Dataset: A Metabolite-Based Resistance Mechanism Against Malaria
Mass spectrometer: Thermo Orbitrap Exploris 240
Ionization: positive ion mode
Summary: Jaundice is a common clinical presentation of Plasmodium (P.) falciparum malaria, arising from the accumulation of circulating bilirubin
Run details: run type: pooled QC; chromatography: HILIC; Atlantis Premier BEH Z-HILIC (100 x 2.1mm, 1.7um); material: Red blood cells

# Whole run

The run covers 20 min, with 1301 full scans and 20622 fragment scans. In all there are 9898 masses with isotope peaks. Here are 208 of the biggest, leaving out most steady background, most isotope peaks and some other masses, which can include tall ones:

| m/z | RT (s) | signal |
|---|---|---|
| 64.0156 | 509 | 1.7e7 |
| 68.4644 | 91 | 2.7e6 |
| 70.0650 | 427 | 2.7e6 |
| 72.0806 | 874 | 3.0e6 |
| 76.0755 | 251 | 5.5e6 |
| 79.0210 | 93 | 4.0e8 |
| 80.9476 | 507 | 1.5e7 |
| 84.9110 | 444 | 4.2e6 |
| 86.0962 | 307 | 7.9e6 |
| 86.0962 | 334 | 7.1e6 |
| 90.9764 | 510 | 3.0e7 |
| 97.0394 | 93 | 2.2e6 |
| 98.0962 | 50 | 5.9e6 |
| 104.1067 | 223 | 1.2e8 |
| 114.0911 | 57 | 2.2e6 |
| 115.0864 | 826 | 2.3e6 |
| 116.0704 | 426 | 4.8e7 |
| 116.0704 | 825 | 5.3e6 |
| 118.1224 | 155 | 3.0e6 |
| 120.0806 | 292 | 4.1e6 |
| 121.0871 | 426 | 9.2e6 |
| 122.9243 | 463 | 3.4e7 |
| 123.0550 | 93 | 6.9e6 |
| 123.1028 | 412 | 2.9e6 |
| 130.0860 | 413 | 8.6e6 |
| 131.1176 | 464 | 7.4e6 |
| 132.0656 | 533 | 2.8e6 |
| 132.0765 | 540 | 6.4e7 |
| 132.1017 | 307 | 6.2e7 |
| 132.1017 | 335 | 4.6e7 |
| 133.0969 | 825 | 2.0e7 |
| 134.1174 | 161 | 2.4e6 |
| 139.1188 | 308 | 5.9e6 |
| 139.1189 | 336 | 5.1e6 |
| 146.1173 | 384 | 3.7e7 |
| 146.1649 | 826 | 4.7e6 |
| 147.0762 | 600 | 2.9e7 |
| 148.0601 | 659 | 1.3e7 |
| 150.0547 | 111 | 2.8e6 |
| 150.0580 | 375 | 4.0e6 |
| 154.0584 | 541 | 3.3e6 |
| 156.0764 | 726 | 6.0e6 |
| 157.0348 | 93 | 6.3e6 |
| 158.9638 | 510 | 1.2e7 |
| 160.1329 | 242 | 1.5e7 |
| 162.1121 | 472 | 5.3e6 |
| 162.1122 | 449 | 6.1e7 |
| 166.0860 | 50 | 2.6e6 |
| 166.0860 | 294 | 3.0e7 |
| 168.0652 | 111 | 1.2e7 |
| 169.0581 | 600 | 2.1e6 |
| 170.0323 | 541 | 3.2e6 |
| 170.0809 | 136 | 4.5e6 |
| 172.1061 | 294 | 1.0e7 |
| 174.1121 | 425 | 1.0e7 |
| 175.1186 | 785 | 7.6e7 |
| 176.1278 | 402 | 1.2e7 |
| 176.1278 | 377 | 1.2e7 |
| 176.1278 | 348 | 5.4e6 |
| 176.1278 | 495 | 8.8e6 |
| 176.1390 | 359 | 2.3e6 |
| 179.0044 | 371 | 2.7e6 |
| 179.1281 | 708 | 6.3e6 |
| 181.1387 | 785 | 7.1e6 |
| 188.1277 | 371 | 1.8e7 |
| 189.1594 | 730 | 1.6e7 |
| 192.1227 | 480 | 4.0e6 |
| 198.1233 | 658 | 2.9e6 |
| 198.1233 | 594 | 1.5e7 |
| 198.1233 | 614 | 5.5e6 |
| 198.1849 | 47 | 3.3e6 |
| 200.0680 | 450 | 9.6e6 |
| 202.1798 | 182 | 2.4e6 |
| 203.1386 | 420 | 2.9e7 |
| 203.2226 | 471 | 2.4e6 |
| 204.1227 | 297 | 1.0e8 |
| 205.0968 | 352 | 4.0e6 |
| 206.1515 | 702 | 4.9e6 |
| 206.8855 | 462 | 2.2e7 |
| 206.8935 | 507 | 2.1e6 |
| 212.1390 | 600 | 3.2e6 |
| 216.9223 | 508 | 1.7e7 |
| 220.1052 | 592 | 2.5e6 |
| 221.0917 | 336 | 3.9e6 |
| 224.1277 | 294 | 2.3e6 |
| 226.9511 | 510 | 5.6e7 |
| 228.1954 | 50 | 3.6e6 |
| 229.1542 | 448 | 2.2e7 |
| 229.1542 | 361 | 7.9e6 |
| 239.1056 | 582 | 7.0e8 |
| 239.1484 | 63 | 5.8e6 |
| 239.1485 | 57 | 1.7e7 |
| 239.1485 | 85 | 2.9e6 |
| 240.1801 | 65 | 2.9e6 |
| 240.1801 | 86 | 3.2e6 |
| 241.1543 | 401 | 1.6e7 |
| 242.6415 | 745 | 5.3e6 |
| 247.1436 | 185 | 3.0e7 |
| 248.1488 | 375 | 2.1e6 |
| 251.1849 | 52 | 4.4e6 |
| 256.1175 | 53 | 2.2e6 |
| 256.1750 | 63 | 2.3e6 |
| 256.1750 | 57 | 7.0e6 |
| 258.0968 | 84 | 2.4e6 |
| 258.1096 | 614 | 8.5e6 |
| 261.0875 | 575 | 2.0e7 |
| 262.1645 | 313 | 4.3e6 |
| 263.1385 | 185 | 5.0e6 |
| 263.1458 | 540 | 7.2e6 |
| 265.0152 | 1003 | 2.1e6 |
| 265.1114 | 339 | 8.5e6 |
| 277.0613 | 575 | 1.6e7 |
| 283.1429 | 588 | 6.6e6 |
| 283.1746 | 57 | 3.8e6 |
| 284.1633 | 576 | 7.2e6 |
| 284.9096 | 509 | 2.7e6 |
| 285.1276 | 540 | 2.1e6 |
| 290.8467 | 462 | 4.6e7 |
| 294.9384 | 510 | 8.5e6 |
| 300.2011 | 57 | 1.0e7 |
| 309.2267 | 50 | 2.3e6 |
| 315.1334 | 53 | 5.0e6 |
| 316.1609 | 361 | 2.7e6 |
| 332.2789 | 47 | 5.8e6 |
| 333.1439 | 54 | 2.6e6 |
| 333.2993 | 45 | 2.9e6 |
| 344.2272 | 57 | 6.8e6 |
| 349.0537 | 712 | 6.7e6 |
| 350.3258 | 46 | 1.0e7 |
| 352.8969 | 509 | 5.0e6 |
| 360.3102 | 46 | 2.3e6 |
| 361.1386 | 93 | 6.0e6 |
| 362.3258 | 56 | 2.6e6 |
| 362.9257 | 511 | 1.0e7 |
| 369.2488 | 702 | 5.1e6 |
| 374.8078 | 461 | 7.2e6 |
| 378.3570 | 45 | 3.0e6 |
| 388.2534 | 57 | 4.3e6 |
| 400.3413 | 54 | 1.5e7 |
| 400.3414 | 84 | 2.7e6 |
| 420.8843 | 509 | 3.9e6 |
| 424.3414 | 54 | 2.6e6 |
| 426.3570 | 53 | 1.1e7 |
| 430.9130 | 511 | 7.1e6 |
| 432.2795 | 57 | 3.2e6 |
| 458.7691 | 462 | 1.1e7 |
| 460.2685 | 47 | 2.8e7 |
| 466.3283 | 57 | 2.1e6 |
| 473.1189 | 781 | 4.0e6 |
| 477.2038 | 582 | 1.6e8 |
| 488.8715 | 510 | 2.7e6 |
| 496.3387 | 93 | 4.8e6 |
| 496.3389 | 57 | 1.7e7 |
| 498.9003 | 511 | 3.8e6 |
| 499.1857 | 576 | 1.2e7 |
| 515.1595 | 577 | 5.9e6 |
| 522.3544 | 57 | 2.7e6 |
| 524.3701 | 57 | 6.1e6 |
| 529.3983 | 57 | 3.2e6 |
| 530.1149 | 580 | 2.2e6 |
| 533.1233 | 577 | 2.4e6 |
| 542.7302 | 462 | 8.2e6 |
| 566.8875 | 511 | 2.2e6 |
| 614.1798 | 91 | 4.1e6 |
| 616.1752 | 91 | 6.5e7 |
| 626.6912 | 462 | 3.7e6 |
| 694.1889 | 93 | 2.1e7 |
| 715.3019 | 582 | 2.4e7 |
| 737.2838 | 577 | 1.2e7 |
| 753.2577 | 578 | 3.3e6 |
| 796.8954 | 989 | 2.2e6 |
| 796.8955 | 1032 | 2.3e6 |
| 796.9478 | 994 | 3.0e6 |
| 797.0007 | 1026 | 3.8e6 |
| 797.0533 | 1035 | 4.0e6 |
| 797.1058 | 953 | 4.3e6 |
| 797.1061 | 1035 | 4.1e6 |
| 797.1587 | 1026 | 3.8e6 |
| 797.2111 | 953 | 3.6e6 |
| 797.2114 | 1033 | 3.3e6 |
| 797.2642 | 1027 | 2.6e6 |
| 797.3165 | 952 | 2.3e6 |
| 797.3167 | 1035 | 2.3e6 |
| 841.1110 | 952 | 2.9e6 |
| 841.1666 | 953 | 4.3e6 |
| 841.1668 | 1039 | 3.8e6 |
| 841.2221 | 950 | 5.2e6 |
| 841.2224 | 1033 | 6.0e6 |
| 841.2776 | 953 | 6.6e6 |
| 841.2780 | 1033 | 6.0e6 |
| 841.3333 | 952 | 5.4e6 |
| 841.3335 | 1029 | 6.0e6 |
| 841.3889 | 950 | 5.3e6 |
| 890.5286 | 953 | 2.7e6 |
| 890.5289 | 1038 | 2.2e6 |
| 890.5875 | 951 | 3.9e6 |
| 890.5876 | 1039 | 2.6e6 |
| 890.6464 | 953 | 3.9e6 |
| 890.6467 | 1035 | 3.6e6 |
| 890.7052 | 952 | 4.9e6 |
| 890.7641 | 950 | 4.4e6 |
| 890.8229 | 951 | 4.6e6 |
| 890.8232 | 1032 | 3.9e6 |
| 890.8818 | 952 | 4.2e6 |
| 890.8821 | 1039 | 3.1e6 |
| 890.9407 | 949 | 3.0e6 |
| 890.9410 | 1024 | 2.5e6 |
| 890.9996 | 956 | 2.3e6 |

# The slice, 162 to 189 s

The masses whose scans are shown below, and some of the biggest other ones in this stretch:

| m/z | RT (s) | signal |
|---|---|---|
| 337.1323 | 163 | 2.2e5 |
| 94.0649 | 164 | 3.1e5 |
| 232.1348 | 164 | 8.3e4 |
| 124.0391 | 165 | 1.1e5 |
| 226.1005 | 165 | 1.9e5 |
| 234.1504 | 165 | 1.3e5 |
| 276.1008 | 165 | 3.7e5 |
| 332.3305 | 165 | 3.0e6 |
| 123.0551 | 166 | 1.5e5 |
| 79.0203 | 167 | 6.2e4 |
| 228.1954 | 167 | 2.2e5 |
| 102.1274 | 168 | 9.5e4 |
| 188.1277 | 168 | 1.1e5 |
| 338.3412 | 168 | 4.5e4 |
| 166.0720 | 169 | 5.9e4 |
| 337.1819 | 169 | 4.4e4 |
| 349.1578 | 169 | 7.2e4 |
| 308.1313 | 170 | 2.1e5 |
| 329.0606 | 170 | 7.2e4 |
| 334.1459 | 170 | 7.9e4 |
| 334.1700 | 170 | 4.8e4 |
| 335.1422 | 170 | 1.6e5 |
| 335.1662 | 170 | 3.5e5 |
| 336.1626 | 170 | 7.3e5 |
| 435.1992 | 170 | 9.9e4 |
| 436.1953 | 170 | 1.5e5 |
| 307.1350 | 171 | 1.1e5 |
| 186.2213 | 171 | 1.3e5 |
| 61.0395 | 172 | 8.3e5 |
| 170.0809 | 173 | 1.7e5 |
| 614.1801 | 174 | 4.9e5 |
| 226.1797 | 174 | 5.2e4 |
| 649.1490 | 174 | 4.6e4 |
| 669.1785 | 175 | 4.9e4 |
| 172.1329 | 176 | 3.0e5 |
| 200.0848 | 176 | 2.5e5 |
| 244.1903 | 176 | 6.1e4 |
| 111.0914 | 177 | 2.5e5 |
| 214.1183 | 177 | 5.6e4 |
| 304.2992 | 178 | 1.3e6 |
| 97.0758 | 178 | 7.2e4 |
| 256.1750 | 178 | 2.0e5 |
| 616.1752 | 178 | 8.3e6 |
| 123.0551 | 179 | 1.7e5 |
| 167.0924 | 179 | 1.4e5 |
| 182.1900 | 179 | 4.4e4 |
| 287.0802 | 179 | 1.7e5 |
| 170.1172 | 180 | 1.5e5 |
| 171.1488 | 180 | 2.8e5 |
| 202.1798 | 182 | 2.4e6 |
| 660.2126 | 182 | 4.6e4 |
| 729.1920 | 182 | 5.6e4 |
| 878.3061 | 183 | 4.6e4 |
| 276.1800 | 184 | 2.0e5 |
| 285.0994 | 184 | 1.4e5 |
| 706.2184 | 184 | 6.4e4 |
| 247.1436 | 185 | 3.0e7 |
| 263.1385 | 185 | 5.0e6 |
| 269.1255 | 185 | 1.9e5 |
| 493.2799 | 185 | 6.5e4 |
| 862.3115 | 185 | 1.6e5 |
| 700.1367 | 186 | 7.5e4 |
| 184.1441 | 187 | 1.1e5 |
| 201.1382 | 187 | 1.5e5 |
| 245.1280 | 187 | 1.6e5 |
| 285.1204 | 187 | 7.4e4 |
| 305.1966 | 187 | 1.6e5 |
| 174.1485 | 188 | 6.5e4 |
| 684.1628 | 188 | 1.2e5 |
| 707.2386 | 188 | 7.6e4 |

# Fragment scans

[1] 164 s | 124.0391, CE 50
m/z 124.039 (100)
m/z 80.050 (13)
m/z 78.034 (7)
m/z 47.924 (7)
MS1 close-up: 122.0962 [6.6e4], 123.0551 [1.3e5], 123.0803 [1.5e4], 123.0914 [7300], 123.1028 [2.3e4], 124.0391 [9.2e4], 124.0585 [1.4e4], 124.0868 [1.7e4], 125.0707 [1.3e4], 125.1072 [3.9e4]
The ion is C6H6NO2+. May be an in-source fragment. (p = 1.00).
Peak formulas, by exact mass: 124.039: precursor | 80.050: C5H6N+ loss of CO2 | 78.034: C5H4N+ loss of CH2O2

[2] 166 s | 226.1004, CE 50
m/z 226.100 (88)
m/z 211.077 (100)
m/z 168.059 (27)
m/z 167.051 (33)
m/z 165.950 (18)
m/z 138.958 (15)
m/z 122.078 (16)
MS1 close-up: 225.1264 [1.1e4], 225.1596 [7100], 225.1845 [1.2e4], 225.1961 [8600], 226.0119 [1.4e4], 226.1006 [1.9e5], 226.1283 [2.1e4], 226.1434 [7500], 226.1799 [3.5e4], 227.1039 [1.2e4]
Ion C10H16N3OS+, likely [M+H]+ of C10H15N3OS; structure open. (p = 0.95).
Peak formulas, by exact mass: 226.100: precursor | 211.077: C9H13N3OS+• | 168.059: C7H10N3S+ loss of C3H6O | 167.051: C7H9N3S+•

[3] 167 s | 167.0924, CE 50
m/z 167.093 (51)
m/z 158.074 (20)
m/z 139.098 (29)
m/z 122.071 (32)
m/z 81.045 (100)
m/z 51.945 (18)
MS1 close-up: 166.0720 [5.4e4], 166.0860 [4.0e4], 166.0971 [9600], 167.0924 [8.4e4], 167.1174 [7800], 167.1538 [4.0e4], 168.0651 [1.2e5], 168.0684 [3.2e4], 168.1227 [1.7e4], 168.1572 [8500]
Ion C7H11N4O+, likely [M+H]+ of C7H10N4O; structure open. (p = 0.88).
Ranked candidates for C7H10N4O [M+H]+: 4-amino-5-formamidomethyl-2-methylpyrimidine, Cc1ncc(CNC=O)c(N)n1, p=0.41 | Cc1cnc(CNC=O)nc1N (in silico), p=0.07 | 4-amino-6-(aminomethyl)-2-methylpyrimidine-5-carbaldehyde, Cc1nc(N)c(C=O)c(CN)n1, p=0.03 | something else, p=0.49
Peak formulas, by exact mass: 167.093: precursor | 139.098: C6H11N4+ loss of CO | 122.071: C6H8N3+ loss of CH3NO | 81.045: C4H5N2+ loss of C3H6N2O

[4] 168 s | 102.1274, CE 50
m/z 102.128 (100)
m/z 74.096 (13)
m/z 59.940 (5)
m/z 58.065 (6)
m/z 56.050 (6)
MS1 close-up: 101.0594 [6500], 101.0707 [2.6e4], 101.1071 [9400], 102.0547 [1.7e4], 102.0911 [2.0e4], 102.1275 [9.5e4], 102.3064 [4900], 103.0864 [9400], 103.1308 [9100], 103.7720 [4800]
Ion C6H16N+, likely [M+H]+ of C6H15N; structure open. (p = 0.83). Class: Organonitrogen compounds.
Ranked candidates for C6H15N [M+H]+: Triethylamine, CCN(CC)CC, p=0.41 | hexylamine, CCCCCCN, p=0.15 | methanidyl(pentan-2-yl)azanium, [CH2-][NH2+]C(C)CCC, p=0.04 | something else, p=0.40
Peak formulas, by exact mass: 102.128: precursor | 74.096: C4H12N+ loss of C2H4 | 58.065: C3H8N+ loss of C3H8

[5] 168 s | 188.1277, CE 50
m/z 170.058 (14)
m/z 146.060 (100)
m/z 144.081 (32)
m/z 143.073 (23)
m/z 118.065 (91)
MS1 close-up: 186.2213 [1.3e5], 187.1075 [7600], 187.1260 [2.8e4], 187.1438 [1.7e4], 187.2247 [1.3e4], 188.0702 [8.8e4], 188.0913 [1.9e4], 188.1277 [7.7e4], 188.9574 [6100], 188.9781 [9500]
The ion is C9H18NO3+. This scan alone may not settle the call. Much of the strong signal is not assigned to this ion. The spectrum may be mixed.

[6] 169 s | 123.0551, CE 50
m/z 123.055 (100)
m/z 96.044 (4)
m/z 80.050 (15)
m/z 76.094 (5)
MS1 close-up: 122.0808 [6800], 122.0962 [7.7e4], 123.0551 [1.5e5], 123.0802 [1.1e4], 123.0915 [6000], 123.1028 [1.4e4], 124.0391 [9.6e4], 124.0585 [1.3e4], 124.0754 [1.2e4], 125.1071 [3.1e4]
Tentatively Nicotinamide, NC(=O)c1cccnc1 (C6H6N2O, [M+H]+). (p = 0.51).
Ranked candidates for C6H6N2O [M+H]+: Nicotinamide, NC(=O)c1cccnc1, p=0.51 | Isonicotinamide, NC(=O)c1ccncc1, p=0.17 | something else, p=0.32
Peak formulas, by exact mass: 123.055: precursor | 96.044: C5H6NO+ loss of HCN | 80.050: C5H6N+ loss of HNCO

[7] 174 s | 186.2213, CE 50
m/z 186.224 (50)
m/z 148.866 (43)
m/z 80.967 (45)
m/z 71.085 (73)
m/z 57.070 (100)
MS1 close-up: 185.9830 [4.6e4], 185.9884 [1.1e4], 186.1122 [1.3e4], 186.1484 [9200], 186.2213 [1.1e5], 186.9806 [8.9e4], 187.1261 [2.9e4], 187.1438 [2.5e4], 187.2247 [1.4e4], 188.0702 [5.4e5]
The ion is C12H28N+. (p = 1.00). Class: Organonitrogen compounds.
Peak formulas, by exact mass: 71.085: C5H11+ loss of C7H17N | 57.070: C4H9+ loss of C8H19N

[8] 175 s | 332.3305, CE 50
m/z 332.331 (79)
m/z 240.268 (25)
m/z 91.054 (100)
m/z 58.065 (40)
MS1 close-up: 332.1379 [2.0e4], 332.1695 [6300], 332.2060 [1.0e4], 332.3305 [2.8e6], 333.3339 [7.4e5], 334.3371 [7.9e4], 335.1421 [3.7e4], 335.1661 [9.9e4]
[M]+ of C23H42N: Benzyl-dimethyl-tetradecylammonium, CCCCCCCCCCCCCC[N+](C)(C)Cc1ccccc1, or an isomer much like it. (p = 0.97). Class: Benzene and substituted derivatives.
Peak formulas, by exact mass: 332.331: precursor | 240.268: C16H34N+ loss of C7H8 | 91.054: C7H7+ | 58.065: C3H8N+

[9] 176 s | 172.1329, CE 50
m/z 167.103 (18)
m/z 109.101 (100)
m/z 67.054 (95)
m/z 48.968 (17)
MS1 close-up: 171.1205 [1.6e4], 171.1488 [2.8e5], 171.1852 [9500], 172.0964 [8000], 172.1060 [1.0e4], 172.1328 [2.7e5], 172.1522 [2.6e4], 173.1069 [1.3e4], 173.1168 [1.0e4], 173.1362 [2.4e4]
The ion is C9H18NO2+. (p = 0.99).
Peak formulas, by exact mass: 109.101: C8H13+ loss of CH5NO2 | 67.054: C5H7+ loss of C4H11NO2

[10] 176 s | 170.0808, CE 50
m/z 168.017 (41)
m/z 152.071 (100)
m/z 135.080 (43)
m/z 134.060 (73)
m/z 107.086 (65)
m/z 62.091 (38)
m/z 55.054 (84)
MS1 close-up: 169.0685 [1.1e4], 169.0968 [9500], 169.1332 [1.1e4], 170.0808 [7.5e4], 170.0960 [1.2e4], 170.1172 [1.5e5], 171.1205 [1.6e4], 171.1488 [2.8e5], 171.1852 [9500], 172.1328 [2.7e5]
Ion C8H12NO3+, likely [M+H]+ of C8H11NO3; structure open. (p = 0.95).
Ranked candidates for C8H11NO3 [M+H]+: pyridoxine, Cc1ncc(CO)c(CO)c1O, p=0.20 | Norepinephrine, NCC(O)c1ccc(O)c(O)c1, p=0.04 | 7-(hydroxymethyl)-2,3-dihydro-1H-pyrrolizine-1,2-diol, OCc1ccn2c1C(O)C(O)C2, p=0.04 | something else, p=0.72
Peak formulas, by exact mass: 152.071: C8H10NO2+ loss of H2O | 134.060: C8H8NO+ loss of 2 H2O | 55.054: C4H7+ loss of C4H5NO3

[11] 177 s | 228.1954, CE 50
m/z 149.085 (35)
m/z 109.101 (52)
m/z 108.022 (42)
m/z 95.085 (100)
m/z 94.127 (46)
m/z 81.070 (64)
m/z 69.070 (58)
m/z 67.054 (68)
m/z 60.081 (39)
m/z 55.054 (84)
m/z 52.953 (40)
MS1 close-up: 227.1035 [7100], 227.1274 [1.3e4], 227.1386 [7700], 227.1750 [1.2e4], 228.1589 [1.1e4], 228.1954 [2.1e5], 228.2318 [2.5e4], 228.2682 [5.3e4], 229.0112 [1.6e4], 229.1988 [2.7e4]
The ion is C13H26NO2+. (p = 1.00).
Peak formulas, by exact mass: 109.101: C8H13+ loss of C5H13NO2 | 95.085: C7H11+ loss of C6H15NO2 | 81.070: C6H9+ loss of C7H17NO2 | 69.070: C5H9+ loss of C8H17NO2 | 67.054: C5H7+ loss of C8H19NO2 | 60.081: C3H10N+ loss of C10H16O2 | 55.054: C4H7+ loss of C9H19NO2

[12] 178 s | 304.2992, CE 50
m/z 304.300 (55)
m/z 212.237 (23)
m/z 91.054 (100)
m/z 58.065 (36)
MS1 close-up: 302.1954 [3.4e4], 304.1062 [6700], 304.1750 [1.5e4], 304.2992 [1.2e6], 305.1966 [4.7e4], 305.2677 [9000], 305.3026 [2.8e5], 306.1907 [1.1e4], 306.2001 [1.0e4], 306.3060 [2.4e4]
[M]+ of C21H38N: Benzododecinium, CCCCCCCCCCCC[N+](C)(C)Cc1ccccc1, or an isomer much like it. (p = 0.97). Class: Benzene and substituted derivatives.
Peak formulas, by exact mass: 304.300: precursor | 212.237: C14H30N+ loss of C7H8 | 91.054: C7H7+ | 58.065: C3H8N+

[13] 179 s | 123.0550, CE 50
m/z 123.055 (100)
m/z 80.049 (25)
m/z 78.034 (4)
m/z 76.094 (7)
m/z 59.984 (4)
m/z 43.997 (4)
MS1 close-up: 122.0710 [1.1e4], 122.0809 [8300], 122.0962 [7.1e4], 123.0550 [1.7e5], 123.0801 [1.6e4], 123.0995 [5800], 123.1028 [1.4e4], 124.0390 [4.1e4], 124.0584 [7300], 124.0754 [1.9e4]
Ion C6H7N2O+, likely [M+H]+ of C6H6N2O; structure open. (p = 0.88).
Ranked candidates for C6H6N2O [M+H]+: Nicotinamide, NC(=O)c1cccnc1, p=0.37 | Isonicotinamide, NC(=O)c1ccncc1, p=0.06 | something else, p=0.57
Peak formulas, by exact mass: 123.055: precursor | 80.049: C5H6N+ loss of HNCO | 78.034: C5H4N+ loss of CH3NO

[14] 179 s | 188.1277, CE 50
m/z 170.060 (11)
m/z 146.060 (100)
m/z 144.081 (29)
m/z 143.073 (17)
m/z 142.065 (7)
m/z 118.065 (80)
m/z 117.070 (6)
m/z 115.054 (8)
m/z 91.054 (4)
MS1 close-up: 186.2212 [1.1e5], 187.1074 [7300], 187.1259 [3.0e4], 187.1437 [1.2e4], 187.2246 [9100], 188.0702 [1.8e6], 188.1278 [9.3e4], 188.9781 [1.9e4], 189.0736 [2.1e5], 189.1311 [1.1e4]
The ion is C9H18NO3+. This scan alone may not settle the call. Much of the strong signal is not assigned to this ion. The spectrum may be mixed.

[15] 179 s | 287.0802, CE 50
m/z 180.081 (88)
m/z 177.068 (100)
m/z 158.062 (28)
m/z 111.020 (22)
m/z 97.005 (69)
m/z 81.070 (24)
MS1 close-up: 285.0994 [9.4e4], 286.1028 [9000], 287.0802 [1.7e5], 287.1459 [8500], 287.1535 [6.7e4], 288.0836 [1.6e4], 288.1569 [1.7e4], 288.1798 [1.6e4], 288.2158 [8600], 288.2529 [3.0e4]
Ion formula probably C9H21O6P2+. (p = 0.70).
Ranked candidates for C9H20O6P2 [M+H]+: CCC1(COP(C)(=O)OC)COP(C)(=O)OC1, p=0.37 | something else, p=0.63
Peak formulas, by exact mass: 177.068: C7H14O3P+ loss of C2H7O3P | 111.020: C2H8O3P+ loss of C7H13O3P | 97.005: CH6O3P+ loss of C8H15O3P | 81.070: C6H9+

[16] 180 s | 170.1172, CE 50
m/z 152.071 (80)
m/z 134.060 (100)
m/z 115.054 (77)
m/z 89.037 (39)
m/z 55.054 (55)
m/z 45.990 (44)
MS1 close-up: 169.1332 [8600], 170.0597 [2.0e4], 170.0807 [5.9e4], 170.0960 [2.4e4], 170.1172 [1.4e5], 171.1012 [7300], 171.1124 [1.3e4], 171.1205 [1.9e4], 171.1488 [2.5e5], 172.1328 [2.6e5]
The ion is C9H16NO2+. This scan alone may not settle the call.

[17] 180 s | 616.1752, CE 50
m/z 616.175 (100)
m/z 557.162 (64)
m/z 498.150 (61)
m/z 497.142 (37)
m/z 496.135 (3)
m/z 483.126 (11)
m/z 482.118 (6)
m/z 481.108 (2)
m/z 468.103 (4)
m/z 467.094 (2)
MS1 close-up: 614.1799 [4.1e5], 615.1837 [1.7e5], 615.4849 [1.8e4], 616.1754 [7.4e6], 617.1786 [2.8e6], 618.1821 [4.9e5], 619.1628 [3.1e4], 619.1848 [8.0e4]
Ranked ion formulas (unconfirmed): C35H29F3NO4S+, score 0.26. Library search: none.

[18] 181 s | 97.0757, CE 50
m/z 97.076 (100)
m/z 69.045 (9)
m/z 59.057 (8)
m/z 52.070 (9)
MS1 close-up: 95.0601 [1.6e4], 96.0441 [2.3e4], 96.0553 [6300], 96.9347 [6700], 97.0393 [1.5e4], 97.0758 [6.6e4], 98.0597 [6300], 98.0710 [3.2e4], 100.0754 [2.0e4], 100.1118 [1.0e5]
Ion C5H9N2+, likely [M+H]+ of C5H8N2; structure open.

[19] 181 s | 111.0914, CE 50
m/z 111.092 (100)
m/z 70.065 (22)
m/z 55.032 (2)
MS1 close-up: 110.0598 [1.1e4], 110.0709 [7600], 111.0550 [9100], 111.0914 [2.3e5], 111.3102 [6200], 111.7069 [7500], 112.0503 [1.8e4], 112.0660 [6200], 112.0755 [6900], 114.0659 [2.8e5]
The ion is C6H11N2+. This scan alone may not settle the call. (p = 0.97).
Peak formulas, by exact mass: 111.092: precursor | 70.065: C4H8N+ loss of C2H3N

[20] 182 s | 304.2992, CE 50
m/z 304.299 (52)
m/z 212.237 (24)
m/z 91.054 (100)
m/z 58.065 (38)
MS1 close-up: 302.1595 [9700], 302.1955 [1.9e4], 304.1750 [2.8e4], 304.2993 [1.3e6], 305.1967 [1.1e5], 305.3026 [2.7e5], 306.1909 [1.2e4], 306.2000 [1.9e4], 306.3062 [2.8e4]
[M]+ of C21H38N: Benzododecinium, CCCCCCCCCCCC[N+](C)(C)Cc1ccccc1, or an isomer much like it. (p = 0.97).
Peak formulas, by exact mass: 304.299: precursor | 212.237: C14H30N+ loss of C7H8 | 91.054: C7H7+ | 58.065: C3H8N+

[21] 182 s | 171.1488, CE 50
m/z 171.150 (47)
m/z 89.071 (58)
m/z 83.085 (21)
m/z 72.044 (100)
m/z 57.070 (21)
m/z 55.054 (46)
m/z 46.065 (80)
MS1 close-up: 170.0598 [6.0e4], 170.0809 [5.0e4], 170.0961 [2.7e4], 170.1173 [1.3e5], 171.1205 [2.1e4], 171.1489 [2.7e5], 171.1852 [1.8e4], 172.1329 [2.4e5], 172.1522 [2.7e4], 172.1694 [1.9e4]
3-Cyclohexyl-1,1-dimethylurea, CN(C)C(=O)NC1CCCCC1; C9H18N2O, [M+H]+. No standard was run. (p = 0.92). Class: Organic carbonic acids and derivatives.
Ranked candidates for C9H18N2O [M+H]+: 3-Cyclohexyl-1,1-dimethylurea, CN(C)C(=O)NC1CCCCC1, p=0.92 | something else, p=0.08
Peak formulas, by exact mass: 171.150: precursor | 89.071: C3H9N2O+ loss of C6H10 | 83.085: C6H11+ loss of C3H8N2O | 72.044: C3H6NO+ loss of C6H13N | 57.070: C4H9+ loss of C5H10N2O | 55.054: C4H7+ loss of C5H12N2O | 46.065: C2H8N+ loss of C7H11NO

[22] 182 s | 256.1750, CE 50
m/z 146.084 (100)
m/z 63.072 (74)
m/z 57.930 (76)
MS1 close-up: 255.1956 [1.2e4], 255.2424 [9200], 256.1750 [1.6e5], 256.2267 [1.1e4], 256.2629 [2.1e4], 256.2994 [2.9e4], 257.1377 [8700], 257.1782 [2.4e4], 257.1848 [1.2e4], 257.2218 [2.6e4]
The ion is C10H26NO6+. Another ion of the same compound would help confirm this. Much of the strong signal is not assigned to this ion.

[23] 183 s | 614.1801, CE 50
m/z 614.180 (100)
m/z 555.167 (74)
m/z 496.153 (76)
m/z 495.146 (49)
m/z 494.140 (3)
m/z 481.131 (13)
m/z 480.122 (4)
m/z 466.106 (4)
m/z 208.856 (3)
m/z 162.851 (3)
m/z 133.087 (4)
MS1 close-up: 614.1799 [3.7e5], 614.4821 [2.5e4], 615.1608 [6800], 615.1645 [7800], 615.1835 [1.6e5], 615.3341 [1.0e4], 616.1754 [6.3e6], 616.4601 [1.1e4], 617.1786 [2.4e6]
Ranked ion formulas (unconfirmed): C37H28NO8+, score 0.26. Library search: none.

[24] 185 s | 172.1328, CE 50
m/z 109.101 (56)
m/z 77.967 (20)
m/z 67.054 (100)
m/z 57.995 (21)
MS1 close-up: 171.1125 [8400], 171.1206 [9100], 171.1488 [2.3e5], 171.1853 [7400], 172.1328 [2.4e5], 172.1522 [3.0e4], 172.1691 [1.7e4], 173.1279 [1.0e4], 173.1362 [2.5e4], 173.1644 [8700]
The ion is C9H18NO2+. (p = 0.99).
Peak formulas, by exact mass: 109.101: C8H13+ loss of CH5NO2 | 67.054: C5H7+ loss of C4H11NO2

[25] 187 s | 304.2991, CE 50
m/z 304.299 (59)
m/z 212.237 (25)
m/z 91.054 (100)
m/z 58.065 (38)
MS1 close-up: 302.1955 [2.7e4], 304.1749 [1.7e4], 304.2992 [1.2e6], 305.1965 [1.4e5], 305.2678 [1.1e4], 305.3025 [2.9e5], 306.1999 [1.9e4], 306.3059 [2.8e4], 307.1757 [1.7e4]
[M]+ of C21H38N: Benzododecinium, CCCCCCCCCCCC[N+](C)(C)Cc1ccccc1, or an isomer much like it. (p = 0.97). Class: Benzene and substituted derivatives.
Peak formulas, by exact mass: 304.299: precursor | 212.237: C14H30N+ loss of C7H8 | 91.054: C7H7+ | 58.065: C3H8N+

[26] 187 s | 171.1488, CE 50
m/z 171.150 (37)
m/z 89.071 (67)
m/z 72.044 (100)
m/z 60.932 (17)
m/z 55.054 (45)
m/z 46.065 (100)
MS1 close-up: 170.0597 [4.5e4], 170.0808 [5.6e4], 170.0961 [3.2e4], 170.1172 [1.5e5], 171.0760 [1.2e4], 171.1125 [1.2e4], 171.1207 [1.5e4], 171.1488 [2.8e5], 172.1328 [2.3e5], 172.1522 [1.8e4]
Ion C9H19N2O+, likely [M+H]+ of C9H18N2O; structure open. (p = 0.99). Class: Organic carbonic acids and derivatives.
Ranked candidates for C9H18N2O [M+H]+: 3-Cyclohexyl-1,1-dimethylurea, CN(C)C(=O)NC1CCCCC1, p=0.19 | something else, p=0.81
Peak formulas, by exact mass: 171.150: precursor | 89.071: C3H9N2O+ loss of C6H10 | 72.044: C3H6NO+ loss of C6H13N | 55.054: C4H7+ loss of C5H12N2O | 46.065: C2H8N+ loss of C7H11NO

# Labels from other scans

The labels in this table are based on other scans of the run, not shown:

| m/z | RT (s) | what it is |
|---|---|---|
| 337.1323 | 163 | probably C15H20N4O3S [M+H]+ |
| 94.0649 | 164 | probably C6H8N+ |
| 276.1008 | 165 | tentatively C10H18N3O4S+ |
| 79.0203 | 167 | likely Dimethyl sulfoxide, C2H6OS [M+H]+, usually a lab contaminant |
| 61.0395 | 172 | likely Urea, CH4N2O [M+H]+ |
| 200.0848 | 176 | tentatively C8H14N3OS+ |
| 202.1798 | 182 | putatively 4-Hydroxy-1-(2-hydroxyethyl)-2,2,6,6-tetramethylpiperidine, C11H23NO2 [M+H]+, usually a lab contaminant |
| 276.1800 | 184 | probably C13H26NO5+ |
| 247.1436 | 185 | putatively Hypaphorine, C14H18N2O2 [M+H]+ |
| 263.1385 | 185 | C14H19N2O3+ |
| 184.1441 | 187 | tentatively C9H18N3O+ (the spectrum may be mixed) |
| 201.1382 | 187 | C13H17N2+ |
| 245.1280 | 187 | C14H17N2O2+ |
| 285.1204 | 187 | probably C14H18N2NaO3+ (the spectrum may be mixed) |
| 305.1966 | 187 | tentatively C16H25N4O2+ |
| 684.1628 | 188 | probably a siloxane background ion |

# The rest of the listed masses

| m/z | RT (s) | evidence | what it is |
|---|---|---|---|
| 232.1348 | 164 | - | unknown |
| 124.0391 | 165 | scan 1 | C6H6NO2+ |
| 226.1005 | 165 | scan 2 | probably C10H15N3OS [M+H]+ |
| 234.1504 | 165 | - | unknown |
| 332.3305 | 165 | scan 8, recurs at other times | Benzyl-dimethyl-tetradecylammonium or an isomer, C23H42N [M]+, usually a lab contaminant (perhaps background, or a peak's tail) |
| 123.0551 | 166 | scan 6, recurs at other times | tentatively Nicotinamide, C6H6N2O [M+H]+ (perhaps background, or a peak's tail) |
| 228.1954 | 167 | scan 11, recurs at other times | C13H26NO2+ (perhaps background, or a peak's tail) |
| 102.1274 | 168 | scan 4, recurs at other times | probably C6H15N [M+H]+ (perhaps background, or a peak's tail) |
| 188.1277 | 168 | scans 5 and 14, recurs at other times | probably C9H18NO3+ (the spectrum may be mixed) (perhaps background, or a peak's tail) |
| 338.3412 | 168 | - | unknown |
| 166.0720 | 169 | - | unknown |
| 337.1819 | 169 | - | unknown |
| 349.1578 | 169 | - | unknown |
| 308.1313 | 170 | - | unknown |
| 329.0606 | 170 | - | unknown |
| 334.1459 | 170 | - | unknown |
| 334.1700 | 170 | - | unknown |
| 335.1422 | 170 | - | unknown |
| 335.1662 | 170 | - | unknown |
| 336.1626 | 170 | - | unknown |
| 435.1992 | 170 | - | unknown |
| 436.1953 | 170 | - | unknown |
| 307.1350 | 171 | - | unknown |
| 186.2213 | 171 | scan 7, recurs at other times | C12H28N+ (perhaps background, or a peak's tail) |
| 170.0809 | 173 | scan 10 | probably C8H11NO3 [M+H]+ |
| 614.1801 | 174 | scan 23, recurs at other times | unknown (perhaps background, or a peak's tail) |
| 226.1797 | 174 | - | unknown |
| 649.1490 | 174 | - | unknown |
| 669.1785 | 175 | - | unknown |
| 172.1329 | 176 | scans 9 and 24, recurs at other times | C9H18NO2+ (perhaps background, or a peak's tail) |
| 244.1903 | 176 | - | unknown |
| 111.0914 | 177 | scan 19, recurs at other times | probably C6H11N2+ (perhaps background, or a peak's tail) |
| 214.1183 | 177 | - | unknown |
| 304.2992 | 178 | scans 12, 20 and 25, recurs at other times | Benzododecinium or an isomer, C21H38N [M]+, usually a lab contaminant (perhaps background, or a peak's tail) |
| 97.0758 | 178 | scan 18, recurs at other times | probably C5H8N2 [M+H]+ (perhaps background, or a peak's tail) |
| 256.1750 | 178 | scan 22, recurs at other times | probably C10H26NO6+ (the spectrum may be mixed) (perhaps background, or a peak's tail) |
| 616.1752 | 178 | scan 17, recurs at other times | unknown (perhaps background, or a peak's tail) |
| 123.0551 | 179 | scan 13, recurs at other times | probably C6H6N2O [M+H]+ (perhaps background, or a peak's tail) |
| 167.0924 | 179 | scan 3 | probably C7H10N4O [M+H]+ |
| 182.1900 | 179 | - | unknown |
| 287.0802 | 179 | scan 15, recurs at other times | tentatively C9H21O6P2+ (perhaps background, or a peak's tail) |
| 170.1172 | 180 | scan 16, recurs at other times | probably C9H16NO2+ (perhaps background, or a peak's tail) |
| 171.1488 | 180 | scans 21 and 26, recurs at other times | 3-Cyclohexyl-1,1-dimethylurea, C9H18N2O [M+H]+ (perhaps background, or a peak's tail) |
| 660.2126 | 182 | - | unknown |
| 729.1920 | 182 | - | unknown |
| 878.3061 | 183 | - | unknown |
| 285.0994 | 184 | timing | probably [M+K]+ of the molecule that gives 247.1436 (putatively Hypaphorine) |
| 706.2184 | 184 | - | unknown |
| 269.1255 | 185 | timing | probably [M+Na]+ of the molecule that gives 247.1436 (putatively Hypaphorine) |
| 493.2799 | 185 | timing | probably [2M+H]+ of the molecule that gives 247.1436 (putatively Hypaphorine) |
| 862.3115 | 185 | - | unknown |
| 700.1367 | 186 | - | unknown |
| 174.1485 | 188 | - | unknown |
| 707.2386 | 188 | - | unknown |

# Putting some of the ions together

- At 185 s, 4 masses probably come from one molecule, putatively Hypaphorine (C14H18N2O2): 247.1436 [M+H]+, 269.1255 [M+Na]+, 285.0994 [M+K]+ and 493.2799 [2M+H]+.